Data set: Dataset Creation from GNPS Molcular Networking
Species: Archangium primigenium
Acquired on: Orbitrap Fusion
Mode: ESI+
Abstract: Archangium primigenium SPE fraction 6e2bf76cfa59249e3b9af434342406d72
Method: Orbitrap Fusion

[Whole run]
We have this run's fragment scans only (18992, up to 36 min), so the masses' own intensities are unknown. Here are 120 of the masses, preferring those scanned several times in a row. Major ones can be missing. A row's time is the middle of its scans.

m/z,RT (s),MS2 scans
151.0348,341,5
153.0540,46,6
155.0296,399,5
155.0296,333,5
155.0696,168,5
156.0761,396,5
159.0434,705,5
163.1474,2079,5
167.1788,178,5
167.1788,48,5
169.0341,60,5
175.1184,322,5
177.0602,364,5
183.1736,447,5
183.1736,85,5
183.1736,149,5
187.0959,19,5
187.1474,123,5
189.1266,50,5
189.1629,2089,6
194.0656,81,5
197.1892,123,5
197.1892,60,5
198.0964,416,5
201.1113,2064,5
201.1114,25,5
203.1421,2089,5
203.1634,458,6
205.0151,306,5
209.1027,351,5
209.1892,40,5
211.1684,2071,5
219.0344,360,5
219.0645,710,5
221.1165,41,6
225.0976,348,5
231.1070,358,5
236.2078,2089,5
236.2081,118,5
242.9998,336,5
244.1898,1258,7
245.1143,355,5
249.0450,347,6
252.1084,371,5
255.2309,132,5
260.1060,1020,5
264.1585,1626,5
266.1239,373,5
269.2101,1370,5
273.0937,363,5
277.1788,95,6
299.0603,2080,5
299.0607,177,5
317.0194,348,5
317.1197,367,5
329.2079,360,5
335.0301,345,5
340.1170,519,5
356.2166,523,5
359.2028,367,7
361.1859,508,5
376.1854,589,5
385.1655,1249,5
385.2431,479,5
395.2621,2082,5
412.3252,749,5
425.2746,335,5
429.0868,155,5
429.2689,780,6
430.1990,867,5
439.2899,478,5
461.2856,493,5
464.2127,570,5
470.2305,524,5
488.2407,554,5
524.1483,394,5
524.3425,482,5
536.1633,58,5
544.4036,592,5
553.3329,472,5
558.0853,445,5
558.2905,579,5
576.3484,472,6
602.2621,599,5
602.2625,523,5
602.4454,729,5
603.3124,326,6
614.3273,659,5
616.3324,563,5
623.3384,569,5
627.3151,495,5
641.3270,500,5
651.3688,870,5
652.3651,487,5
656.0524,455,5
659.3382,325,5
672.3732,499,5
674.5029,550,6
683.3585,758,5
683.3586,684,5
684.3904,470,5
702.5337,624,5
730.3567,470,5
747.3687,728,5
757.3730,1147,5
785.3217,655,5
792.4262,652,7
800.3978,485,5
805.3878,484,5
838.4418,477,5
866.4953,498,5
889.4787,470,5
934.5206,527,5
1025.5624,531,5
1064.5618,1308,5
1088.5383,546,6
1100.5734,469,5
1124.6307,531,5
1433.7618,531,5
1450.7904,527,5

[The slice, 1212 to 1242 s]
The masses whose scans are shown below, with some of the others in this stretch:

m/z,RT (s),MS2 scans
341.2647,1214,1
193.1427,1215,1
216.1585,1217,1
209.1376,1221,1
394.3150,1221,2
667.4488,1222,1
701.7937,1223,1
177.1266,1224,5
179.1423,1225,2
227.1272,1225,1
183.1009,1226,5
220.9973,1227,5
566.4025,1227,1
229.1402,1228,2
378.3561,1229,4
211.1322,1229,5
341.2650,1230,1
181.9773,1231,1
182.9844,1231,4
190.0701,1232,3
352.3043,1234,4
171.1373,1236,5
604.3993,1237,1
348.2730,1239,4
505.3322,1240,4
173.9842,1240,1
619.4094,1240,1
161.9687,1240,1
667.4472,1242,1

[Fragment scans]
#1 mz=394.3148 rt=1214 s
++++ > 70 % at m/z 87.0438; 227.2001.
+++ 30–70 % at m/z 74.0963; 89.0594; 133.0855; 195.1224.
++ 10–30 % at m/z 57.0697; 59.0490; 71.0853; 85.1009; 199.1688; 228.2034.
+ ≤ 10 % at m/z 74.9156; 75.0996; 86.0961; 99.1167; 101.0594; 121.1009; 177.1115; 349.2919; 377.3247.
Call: Ion formula probably C20H44NO6+.
Fragment ions: m/z 199.1688 C12H23O2+; m/z 195.1224 C8H19O5+; m/z 177.1115 C8H17O4+; m/z 133.0855 C6H13O3+; m/z 121.1009 C9H13+; m/z 101.0594 C5H9O2+; m/z 99.1167 C7H15+; m/z 89.0594 C4H9O2+; m/z 87.0438 C4H7O2+; m/z 85.1009 C6H13+; m/z 71.0853 C5H11+; m/z 59.0490 C3H7O+; m/z 57.0697 C4H9+

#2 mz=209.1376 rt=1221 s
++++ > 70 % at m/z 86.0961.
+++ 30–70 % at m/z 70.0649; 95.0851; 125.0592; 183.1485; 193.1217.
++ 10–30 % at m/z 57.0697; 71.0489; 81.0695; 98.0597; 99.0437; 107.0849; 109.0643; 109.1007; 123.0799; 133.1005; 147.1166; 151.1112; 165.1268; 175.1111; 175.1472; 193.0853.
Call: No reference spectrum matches. No confident formula. By mass alone: 147.1166 C11H15+, 98.0597 C5H8NO+, 86.0961 C5H12N+, 70.0649 C4H8N+, 57.0697 C4H9+. Possible markers: 86.0961 (leucine or isoleucine immonium), 70.0649 (proline immonium).

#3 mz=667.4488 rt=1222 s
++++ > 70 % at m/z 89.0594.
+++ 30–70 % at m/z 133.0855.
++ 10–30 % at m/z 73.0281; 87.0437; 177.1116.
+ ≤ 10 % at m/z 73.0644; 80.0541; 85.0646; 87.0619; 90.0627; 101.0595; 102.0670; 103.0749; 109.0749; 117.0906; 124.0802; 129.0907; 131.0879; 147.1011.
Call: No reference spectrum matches. Candidate ion formulas, none certain: C36H63N2O9+ 0.12. By mass alone: 133.0855 C6H13O3+, 129.0907 C7H13O2+, 103.0749 C5H11O2+, 101.0595 C5H9O2+, 89.0594 C4H9O2+, 87.0437 C4H7O2+, 85.0646 C5H9O+, 73.0644 C4H9O+, 73.0281 C3H5O2+. Possible markers: 133.0855 (polyethylene glycol unit), 89.0594 (polyethylene glycol unit).

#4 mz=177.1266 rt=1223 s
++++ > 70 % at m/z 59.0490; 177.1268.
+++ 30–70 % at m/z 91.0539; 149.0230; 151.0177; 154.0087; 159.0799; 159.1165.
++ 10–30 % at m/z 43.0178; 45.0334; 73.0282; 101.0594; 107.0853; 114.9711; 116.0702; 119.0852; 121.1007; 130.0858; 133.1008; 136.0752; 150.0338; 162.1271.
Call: Likely formula C12H16O ([M+H]+, ion C12H17O+).

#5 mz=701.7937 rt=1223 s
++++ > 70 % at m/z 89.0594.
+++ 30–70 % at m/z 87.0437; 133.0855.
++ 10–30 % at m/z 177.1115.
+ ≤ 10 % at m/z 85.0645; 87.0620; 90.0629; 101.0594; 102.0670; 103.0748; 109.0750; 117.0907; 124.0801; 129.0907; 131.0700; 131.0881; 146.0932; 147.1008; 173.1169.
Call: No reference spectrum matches. No confident formula. By mass alone: 147.1008 C7H15O3+, 133.0855 C6H13O3+, 131.0700 C6H11O3+, 129.0907 C7H13O2+, 103.0748 C5H11O2+, 101.0594 C5H9O2+, 89.0594 C4H9O2+, 87.0437 C4H7O2+, 85.0645 C5H9O+. Possible markers: 133.0855 (polyethylene glycol unit), 89.0594 (polyethylene glycol unit).

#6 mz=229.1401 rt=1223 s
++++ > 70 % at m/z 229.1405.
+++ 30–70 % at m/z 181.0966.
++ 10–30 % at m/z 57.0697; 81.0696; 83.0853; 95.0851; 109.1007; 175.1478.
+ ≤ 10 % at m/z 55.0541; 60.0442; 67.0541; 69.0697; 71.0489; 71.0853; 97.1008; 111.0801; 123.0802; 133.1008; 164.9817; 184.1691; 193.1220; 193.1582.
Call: Ion formula probably C10H22NaO4+. This spectrum alone may not be enough to confirm it.
Fragment ions: m/z 229.1405 precursor; m/z 133.1008 C10H13+; m/z 123.0802 C8H11O+; m/z 111.0801 C7H11O+; m/z 109.1007 C8H13+; m/z 97.1008 C7H13+; m/z 95.0851 C7H11+; m/z 83.0853 C6H11+; m/z 81.0696 C6H9+; m/z 71.0853 C5H11+; m/z 71.0489 C4H7O+; m/z 69.0697 C5H9+; m/z 67.0541 C5H7+; m/z 57.0697 C4H9+; m/z 55.0541 C4H7+

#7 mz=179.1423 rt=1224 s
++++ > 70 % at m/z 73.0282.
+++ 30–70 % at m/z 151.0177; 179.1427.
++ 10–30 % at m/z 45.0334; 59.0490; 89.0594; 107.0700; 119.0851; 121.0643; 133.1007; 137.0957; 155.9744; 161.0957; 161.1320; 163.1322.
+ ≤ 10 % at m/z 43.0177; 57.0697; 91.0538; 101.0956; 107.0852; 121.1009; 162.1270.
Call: Likely formula C12H18O ([M+H]+, ion C12H19O+).

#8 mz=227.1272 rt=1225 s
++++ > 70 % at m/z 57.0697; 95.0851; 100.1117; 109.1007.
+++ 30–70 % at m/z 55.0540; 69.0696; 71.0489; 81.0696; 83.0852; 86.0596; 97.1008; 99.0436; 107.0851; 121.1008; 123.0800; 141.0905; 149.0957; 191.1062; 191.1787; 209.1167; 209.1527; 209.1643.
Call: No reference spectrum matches. No confident formula. Mass differences fit H2O to 209.1167, 2 H2O to 191.1062, C5H8O4 to 95.0851, C6H10O4 to 81.0696. By mass alone: 149.0957 C10H13O+, 141.0905 C8H13O2+, 123.0800 C8H11O+, 121.1008 C9H13+, 109.1007 C8H13+, 107.0851 C8H11+, 99.0436 C5H7O2+, 97.1008 C7H13+, 95.0851 C7H11+, 83.0852 C6H11+, 81.0696 C6H9+, 71.0489 C4H7O+, 69.0696 C5H9+, 57.0697 C4H9+, 55.0540 C4H7+.

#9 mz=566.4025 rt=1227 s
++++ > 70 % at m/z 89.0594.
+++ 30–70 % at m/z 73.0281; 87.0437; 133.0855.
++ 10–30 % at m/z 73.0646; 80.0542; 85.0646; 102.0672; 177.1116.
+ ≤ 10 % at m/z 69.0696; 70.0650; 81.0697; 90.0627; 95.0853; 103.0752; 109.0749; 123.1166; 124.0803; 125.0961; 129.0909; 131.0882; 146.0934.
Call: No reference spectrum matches. Candidate ion formulas, none certain: C32H56NO7+ 0.76. Under C32H56NO7+: peaks explained: 129.0909 C7H13O2+, 125.0961 C8H13O+, 123.1166 C9H15+, 103.0752 C5H11O2+, 95.0853 C7H11+, 87.0437 C4H7O2+, 85.0646 C5H9O+, 81.0697 C6H9+, 73.0646 C4H9O+, 73.0281 C3H5O2+, 70.0650 C4H8N+, 69.0696 C5H9+.

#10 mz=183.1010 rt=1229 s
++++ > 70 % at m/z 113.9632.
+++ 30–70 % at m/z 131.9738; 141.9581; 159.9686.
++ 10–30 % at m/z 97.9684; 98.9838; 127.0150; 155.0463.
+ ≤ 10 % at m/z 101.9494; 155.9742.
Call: Likely inorganic or metal-containing ion. This scan alone may not settle the call.

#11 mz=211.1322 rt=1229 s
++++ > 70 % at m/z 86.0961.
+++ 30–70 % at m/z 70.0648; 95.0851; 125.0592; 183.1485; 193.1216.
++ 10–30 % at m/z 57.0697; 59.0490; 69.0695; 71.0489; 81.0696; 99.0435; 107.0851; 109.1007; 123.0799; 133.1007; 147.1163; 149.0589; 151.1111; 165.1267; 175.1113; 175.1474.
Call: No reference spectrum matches. No confident formula. Mass differences fit H2O to 193.1216, 2 H2O to 175.1113, C2H4O2 to 151.1111, CH2O2 + H2O to 147.1163. By mass alone: 165.1267 C11H17O+, 151.1111 C10H15O+, 147.1163 C11H15+, 133.1007 C10H13+, 125.0592 C7H9O2+, 123.0799 C8H11O+, 109.1007 C8H13+, 107.0851 C8H11+, 99.0435 C5H7O2+, 95.0851 C7H11+, 86.0961 C5H12N+, 81.0696 C6H9+, 71.0489 C4H7O+, 69.0695 C5H9+, 59.0490 C3H7O+, 57.0697 C4H9+. Possible markers: 86.0961 (leucine or isoleucine immonium).

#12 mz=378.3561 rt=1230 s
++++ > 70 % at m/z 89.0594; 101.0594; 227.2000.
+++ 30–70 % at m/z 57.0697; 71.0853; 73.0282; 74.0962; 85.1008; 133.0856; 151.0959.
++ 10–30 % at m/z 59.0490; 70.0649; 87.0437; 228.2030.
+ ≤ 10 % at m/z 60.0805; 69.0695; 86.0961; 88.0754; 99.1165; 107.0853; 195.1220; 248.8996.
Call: Ion formula probably C21H48NO4+.
Fragment ions: m/z 151.0959 C6H15O4+; m/z 107.0853 C8H11+; m/z 101.0594 C5H9O2+; m/z 99.1165 C7H15+; m/z 87.0437 C4H7O2+; m/z 85.1008 C6H13+; m/z 73.0282 C3H5O2+; m/z 71.0853 C5H11+; m/z 69.0695 C5H9+; m/z 59.0490 C3H7O+; m/z 57.0697 C4H9+

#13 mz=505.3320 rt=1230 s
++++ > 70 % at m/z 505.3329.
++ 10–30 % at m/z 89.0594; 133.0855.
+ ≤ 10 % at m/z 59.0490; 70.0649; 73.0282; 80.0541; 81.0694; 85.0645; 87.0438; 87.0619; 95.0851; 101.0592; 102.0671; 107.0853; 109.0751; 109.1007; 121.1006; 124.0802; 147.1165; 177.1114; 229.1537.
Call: Tentatively PPG (8), CC(O)COC(C)COC(C)COC(C)COC(C)COC(C)COC(C)COC(C)CO or a related isomer (C24H50O9, [M+Na]+). This ion alone may not settle the call.
Fragment ions: m/z 505.3329 precursor; m/z 177.1114 C8H17O4+; m/z 147.1165 C11H15+; m/z 133.0855 C6H13O3+; m/z 121.1006 C9H13+; m/z 109.1007 C8H13+; m/z 107.0853 C8H11+; m/z 101.0592 C5H9O2+; m/z 95.0851 C7H11+; m/z 89.0594 C4H9O2+; m/z 87.0438 C4H7O2+; m/z 85.0645 C5H9O+; m/z 81.0694 C6H9+; m/z 73.0282 C3H5O2+; m/z 59.0490 C3H7O+

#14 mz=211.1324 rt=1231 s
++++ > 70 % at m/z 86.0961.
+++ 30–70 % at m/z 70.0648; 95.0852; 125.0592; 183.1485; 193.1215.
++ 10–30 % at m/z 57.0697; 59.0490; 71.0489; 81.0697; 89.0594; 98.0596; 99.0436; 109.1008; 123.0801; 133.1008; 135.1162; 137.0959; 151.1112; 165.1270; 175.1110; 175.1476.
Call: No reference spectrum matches. No confident formula. Mass differences fit H2O to 193.1215, 2 H2O to 175.1110, CH2O2 to 165.1270, C2H4O2 to 151.1112. By mass alone: 165.1270 C11H17O+, 151.1112 C10H15O+, 137.0959 C9H13O+, 135.1162 C10H15+, 133.1008 C10H13+, 125.0592 C7H9O2+, 123.0801 C8H11O+, 109.1008 C8H13+, 99.0436 C5H7O2+, 95.0852 C7H11+, 89.0594 C4H9O2+, 86.0961 C5H12N+, 81.0697 C6H9+, 71.0489 C4H7O+, 59.0490 C3H7O+, 57.0697 C4H9+. Possible markers: 89.0594 (polyethylene glycol unit), 86.0961 (leucine or isoleucine immonium).

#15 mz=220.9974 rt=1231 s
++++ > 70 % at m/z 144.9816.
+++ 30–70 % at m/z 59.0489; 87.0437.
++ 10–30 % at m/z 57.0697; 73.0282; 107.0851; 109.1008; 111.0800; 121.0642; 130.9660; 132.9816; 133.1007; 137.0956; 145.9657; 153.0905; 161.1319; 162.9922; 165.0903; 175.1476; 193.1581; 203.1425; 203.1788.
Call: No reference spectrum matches. No confident formula. Mass differences fit C2H5NO2 to 145.9657. By mass alone: 73.0282 C3H5O2+.

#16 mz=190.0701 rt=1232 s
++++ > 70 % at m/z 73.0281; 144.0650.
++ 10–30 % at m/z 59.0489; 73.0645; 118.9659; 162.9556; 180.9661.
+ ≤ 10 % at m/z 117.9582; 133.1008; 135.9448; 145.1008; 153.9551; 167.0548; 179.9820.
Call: Likely formula C7H11NO5 ([M+H]+, ion C7H12NO5+).
Fragment ions: m/z 144.0650 C6H10NO3+ (CH2O2 lost); m/z 73.0645 C4H9O+; m/z 73.0281 C3H5O2+; m/z 59.0489 C3H7O+

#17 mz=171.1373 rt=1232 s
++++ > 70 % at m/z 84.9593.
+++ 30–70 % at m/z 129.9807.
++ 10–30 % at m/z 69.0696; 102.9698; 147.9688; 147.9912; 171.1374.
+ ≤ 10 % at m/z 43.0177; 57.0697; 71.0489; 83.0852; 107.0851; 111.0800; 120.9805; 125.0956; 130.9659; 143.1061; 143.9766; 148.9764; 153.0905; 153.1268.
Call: Likely formula C10H18O2 ([M+H]+, ion C10H19O2+). Some main peaks are unassigned, so the spectrum may be mixed.

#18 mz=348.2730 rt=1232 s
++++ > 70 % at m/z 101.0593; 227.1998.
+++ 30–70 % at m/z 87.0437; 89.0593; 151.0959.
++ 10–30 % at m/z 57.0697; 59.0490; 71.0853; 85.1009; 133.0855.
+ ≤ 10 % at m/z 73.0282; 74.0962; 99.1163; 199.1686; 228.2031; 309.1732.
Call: Ion formula probably C18H38NO5+.
Fragment ions: m/z 227.1998 C14H27O2+; m/z 199.1686 C12H23O2+; m/z 151.0959 C6H15O4+; m/z 101.0593 C5H9O2+; m/z 99.1163 C7H15+; m/z 87.0437 C4H7O2+; m/z 85.1009 C6H13+; m/z 74.0962 C4H12N+; m/z 73.0282 C3H5O2+; m/z 71.0853 C5H11+; m/z 59.0490 C3H7O+; m/z 57.0697 C4H9+

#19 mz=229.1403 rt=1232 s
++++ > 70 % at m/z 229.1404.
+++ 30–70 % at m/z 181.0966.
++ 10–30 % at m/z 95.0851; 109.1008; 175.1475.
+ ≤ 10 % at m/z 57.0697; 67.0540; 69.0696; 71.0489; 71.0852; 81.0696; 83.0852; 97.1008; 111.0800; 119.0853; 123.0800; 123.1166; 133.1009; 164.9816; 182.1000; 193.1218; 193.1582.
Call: Composition C10H22NaO4+; not identified further. This ion alone may not settle the call.

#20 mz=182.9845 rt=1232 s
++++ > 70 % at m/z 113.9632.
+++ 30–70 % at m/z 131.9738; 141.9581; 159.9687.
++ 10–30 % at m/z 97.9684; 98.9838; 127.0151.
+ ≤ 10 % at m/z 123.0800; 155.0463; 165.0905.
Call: Probably not a sample metabolite as such: iron adduct ion, FeC5H7N2O2+.

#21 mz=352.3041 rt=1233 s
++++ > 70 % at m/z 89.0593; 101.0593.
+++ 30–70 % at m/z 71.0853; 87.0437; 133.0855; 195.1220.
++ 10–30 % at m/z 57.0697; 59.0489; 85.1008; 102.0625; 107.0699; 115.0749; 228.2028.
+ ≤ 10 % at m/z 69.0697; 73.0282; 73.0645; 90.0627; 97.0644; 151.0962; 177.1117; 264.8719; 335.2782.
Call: Tentatively 2-[2-[2-(2-decoxyethoxy)ethoxy]ethoxy]ethanol, CCCCCCCCCCOCCOCCOCCOCCO or a related isomer (C18H38O5, [M+NH4]+). Class: Organooxygen compounds.
Fragment ions: m/z 335.2782 C18H39O5+ (NH3 lost); m/z 195.1220 C8H19O5+; m/z 151.0962 C6H15O4+; m/z 115.0749 C6H11O2+; m/z 107.0699 C4H11O3+; m/z 101.0593 C5H9O2+; m/z 97.0644 C6H9O+; m/z 87.0437 C4H7O2+; m/z 85.1008 C6H13+; m/z 73.0645 C4H9O+; m/z 73.0282 C3H5O2+; m/z 71.0853 C5H11+; m/z 69.0697 C5H9+; m/z 59.0489 C3H7O+; m/z 57.0697 C4H9+

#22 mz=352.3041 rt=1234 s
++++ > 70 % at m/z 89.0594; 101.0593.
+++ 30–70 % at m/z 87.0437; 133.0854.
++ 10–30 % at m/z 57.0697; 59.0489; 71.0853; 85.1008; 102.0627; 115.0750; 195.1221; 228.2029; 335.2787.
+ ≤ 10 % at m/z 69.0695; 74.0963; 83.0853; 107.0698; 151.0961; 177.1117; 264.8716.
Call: Tentatively 2-[2-[2-(2-decoxyethoxy)ethoxy]ethoxy]ethanol, CCCCCCCCCCOCCOCCOCCOCCO or a related isomer (C18H38O5, [M+NH4]+).
Fragment ions: m/z 335.2787 C18H39O5+ (NH3 lost); m/z 195.1221 C8H19O5+; m/z 151.0961 C6H15O4+; m/z 115.0750 C6H11O2+; m/z 107.0698 C4H11O3+; m/z 101.0593 C5H9O2+; m/z 87.0437 C4H7O2+; m/z 85.1008 C6H13+; m/z 83.0853 C6H11+; m/z 71.0853 C5H11+; m/z 69.0695 C5H9+; m/z 59.0489 C3H7O+; m/z 57.0697 C4H9+

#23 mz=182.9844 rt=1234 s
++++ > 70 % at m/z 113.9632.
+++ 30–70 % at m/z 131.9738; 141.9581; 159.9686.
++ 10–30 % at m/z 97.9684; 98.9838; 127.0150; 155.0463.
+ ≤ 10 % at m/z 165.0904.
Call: Probably not a sample metabolite as such: iron adduct ion, FeC5H7N2O2+.

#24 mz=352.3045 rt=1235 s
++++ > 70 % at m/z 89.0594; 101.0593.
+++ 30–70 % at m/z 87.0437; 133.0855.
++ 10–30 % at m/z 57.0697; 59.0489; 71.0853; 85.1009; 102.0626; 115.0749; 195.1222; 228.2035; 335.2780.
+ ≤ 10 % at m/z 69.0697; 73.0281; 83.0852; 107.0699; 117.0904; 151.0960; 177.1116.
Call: Tentatively 2-[2-[2-(2-decoxyethoxy)ethoxy]ethoxy]ethanol, CCCCCCCCCCOCCOCCOCCOCCO or a related isomer (C18H38O5, [M+NH4]+).
Fragment ions: m/z 335.2780 C18H39O5+ (NH3 lost); m/z 195.1222 C8H19O5+; m/z 151.0960 C6H15O4+; m/z 117.0904 C6H13O2+; m/z 115.0749 C6H11O2+; m/z 107.0699 C4H11O3+; m/z 101.0593 C5H9O2+; m/z 87.0437 C4H7O2+; m/z 85.1009 C6H13+; m/z 83.0852 C6H11+; m/z 73.0281 C3H5O2+; m/z 71.0853 C5H11+; m/z 69.0697 C5H9+; m/z 59.0489 C3H7O+; m/z 57.0697 C4H9+

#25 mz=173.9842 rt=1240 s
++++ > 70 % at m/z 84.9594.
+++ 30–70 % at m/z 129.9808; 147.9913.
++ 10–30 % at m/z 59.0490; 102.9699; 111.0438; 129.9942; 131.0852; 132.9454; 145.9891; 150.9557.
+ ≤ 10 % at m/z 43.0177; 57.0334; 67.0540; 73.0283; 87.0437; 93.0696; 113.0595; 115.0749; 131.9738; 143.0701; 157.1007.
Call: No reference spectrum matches. No confident formula. Mass differences fit CO to 145.9891, CO2 to 129.9942. By mass alone: 43.0177 C2H3O+.

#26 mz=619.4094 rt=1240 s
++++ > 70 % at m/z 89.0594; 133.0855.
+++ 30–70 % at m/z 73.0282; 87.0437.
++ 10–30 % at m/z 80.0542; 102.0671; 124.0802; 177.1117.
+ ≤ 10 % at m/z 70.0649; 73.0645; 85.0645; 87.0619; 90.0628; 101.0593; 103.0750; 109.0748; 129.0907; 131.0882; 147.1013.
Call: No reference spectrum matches. No confident formula. By mass alone: 147.1013 C7H15O3+, 133.0855 C6H13O3+, 129.0907 C7H13O2+, 103.0750 C5H11O2+, 101.0593 C5H9O2+, 89.0594 C4H9O2+, 87.0437 C4H7O2+, 85.0645 C5H9O+, 73.0645 C4H9O+, 73.0282 C3H5O2+. Possible markers: 133.0855 (polyethylene glycol unit), 89.0594 (polyethylene glycol unit).

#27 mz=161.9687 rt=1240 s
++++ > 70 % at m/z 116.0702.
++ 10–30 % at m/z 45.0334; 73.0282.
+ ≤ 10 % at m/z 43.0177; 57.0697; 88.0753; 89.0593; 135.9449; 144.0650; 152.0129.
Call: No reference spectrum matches. No confident formula.

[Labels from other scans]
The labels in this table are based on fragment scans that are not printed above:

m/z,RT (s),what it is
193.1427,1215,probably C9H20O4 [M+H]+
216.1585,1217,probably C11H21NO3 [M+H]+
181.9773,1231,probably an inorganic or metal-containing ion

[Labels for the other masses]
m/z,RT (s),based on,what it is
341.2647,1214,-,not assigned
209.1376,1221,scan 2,not assigned
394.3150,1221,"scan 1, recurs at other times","tentatively C20H44NO6+ (perhaps background, or a peak's tail)"
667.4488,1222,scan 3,not assigned
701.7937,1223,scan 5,not assigned
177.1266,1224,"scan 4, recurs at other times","probably C12H16O [M+H]+ (perhaps background, or a peak's tail)"
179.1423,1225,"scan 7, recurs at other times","probably C12H18O [M+H]+ (perhaps background, or a peak's tail)"
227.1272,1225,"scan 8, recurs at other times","not assigned (perhaps background, or a peak's tail)"
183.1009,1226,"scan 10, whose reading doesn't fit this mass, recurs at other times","not assigned (perhaps background, or a peak's tail)"
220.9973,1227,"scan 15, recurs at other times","not assigned (perhaps background, or a peak's tail)"
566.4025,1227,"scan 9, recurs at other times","not assigned (perhaps background, or a peak's tail)"
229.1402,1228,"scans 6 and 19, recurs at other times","tentatively C10H22NaO4+ (perhaps background, or a peak's tail)"
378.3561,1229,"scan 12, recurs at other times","tentatively C21H48NO4+ (perhaps background, or a peak's tail)"
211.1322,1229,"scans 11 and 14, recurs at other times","not assigned (perhaps background, or a peak's tail)"
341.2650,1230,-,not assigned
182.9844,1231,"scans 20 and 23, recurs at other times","probably an iron adduct ion (perhaps background, or a peak's tail)"
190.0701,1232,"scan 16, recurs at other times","probably C7H11NO5 [M+H]+ (perhaps background, or a peak's tail)"
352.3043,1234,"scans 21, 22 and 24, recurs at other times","tentatively 2-[2-[2-(2-decoxyethoxy)ethoxy]ethoxy]ethanol or an isomer, C18H38O5 [M+NH4]+, usually a lab contaminant (perhaps background, or a peak's tail)"
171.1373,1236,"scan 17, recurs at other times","probably C10H18O2 [M+H]+ (the spectrum may be mixed) (perhaps background, or a peak's tail)"
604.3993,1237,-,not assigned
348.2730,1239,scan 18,tentatively C18H38NO5+
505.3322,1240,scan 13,"tentatively PPG (8) or an isomer, C24H50O9 [M+Na]+, usually a lab contaminant"
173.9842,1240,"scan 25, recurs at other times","not assigned (perhaps background, or a peak's tail)"
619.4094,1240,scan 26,not assigned
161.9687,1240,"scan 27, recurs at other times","not assigned (perhaps background, or a peak's tail)"
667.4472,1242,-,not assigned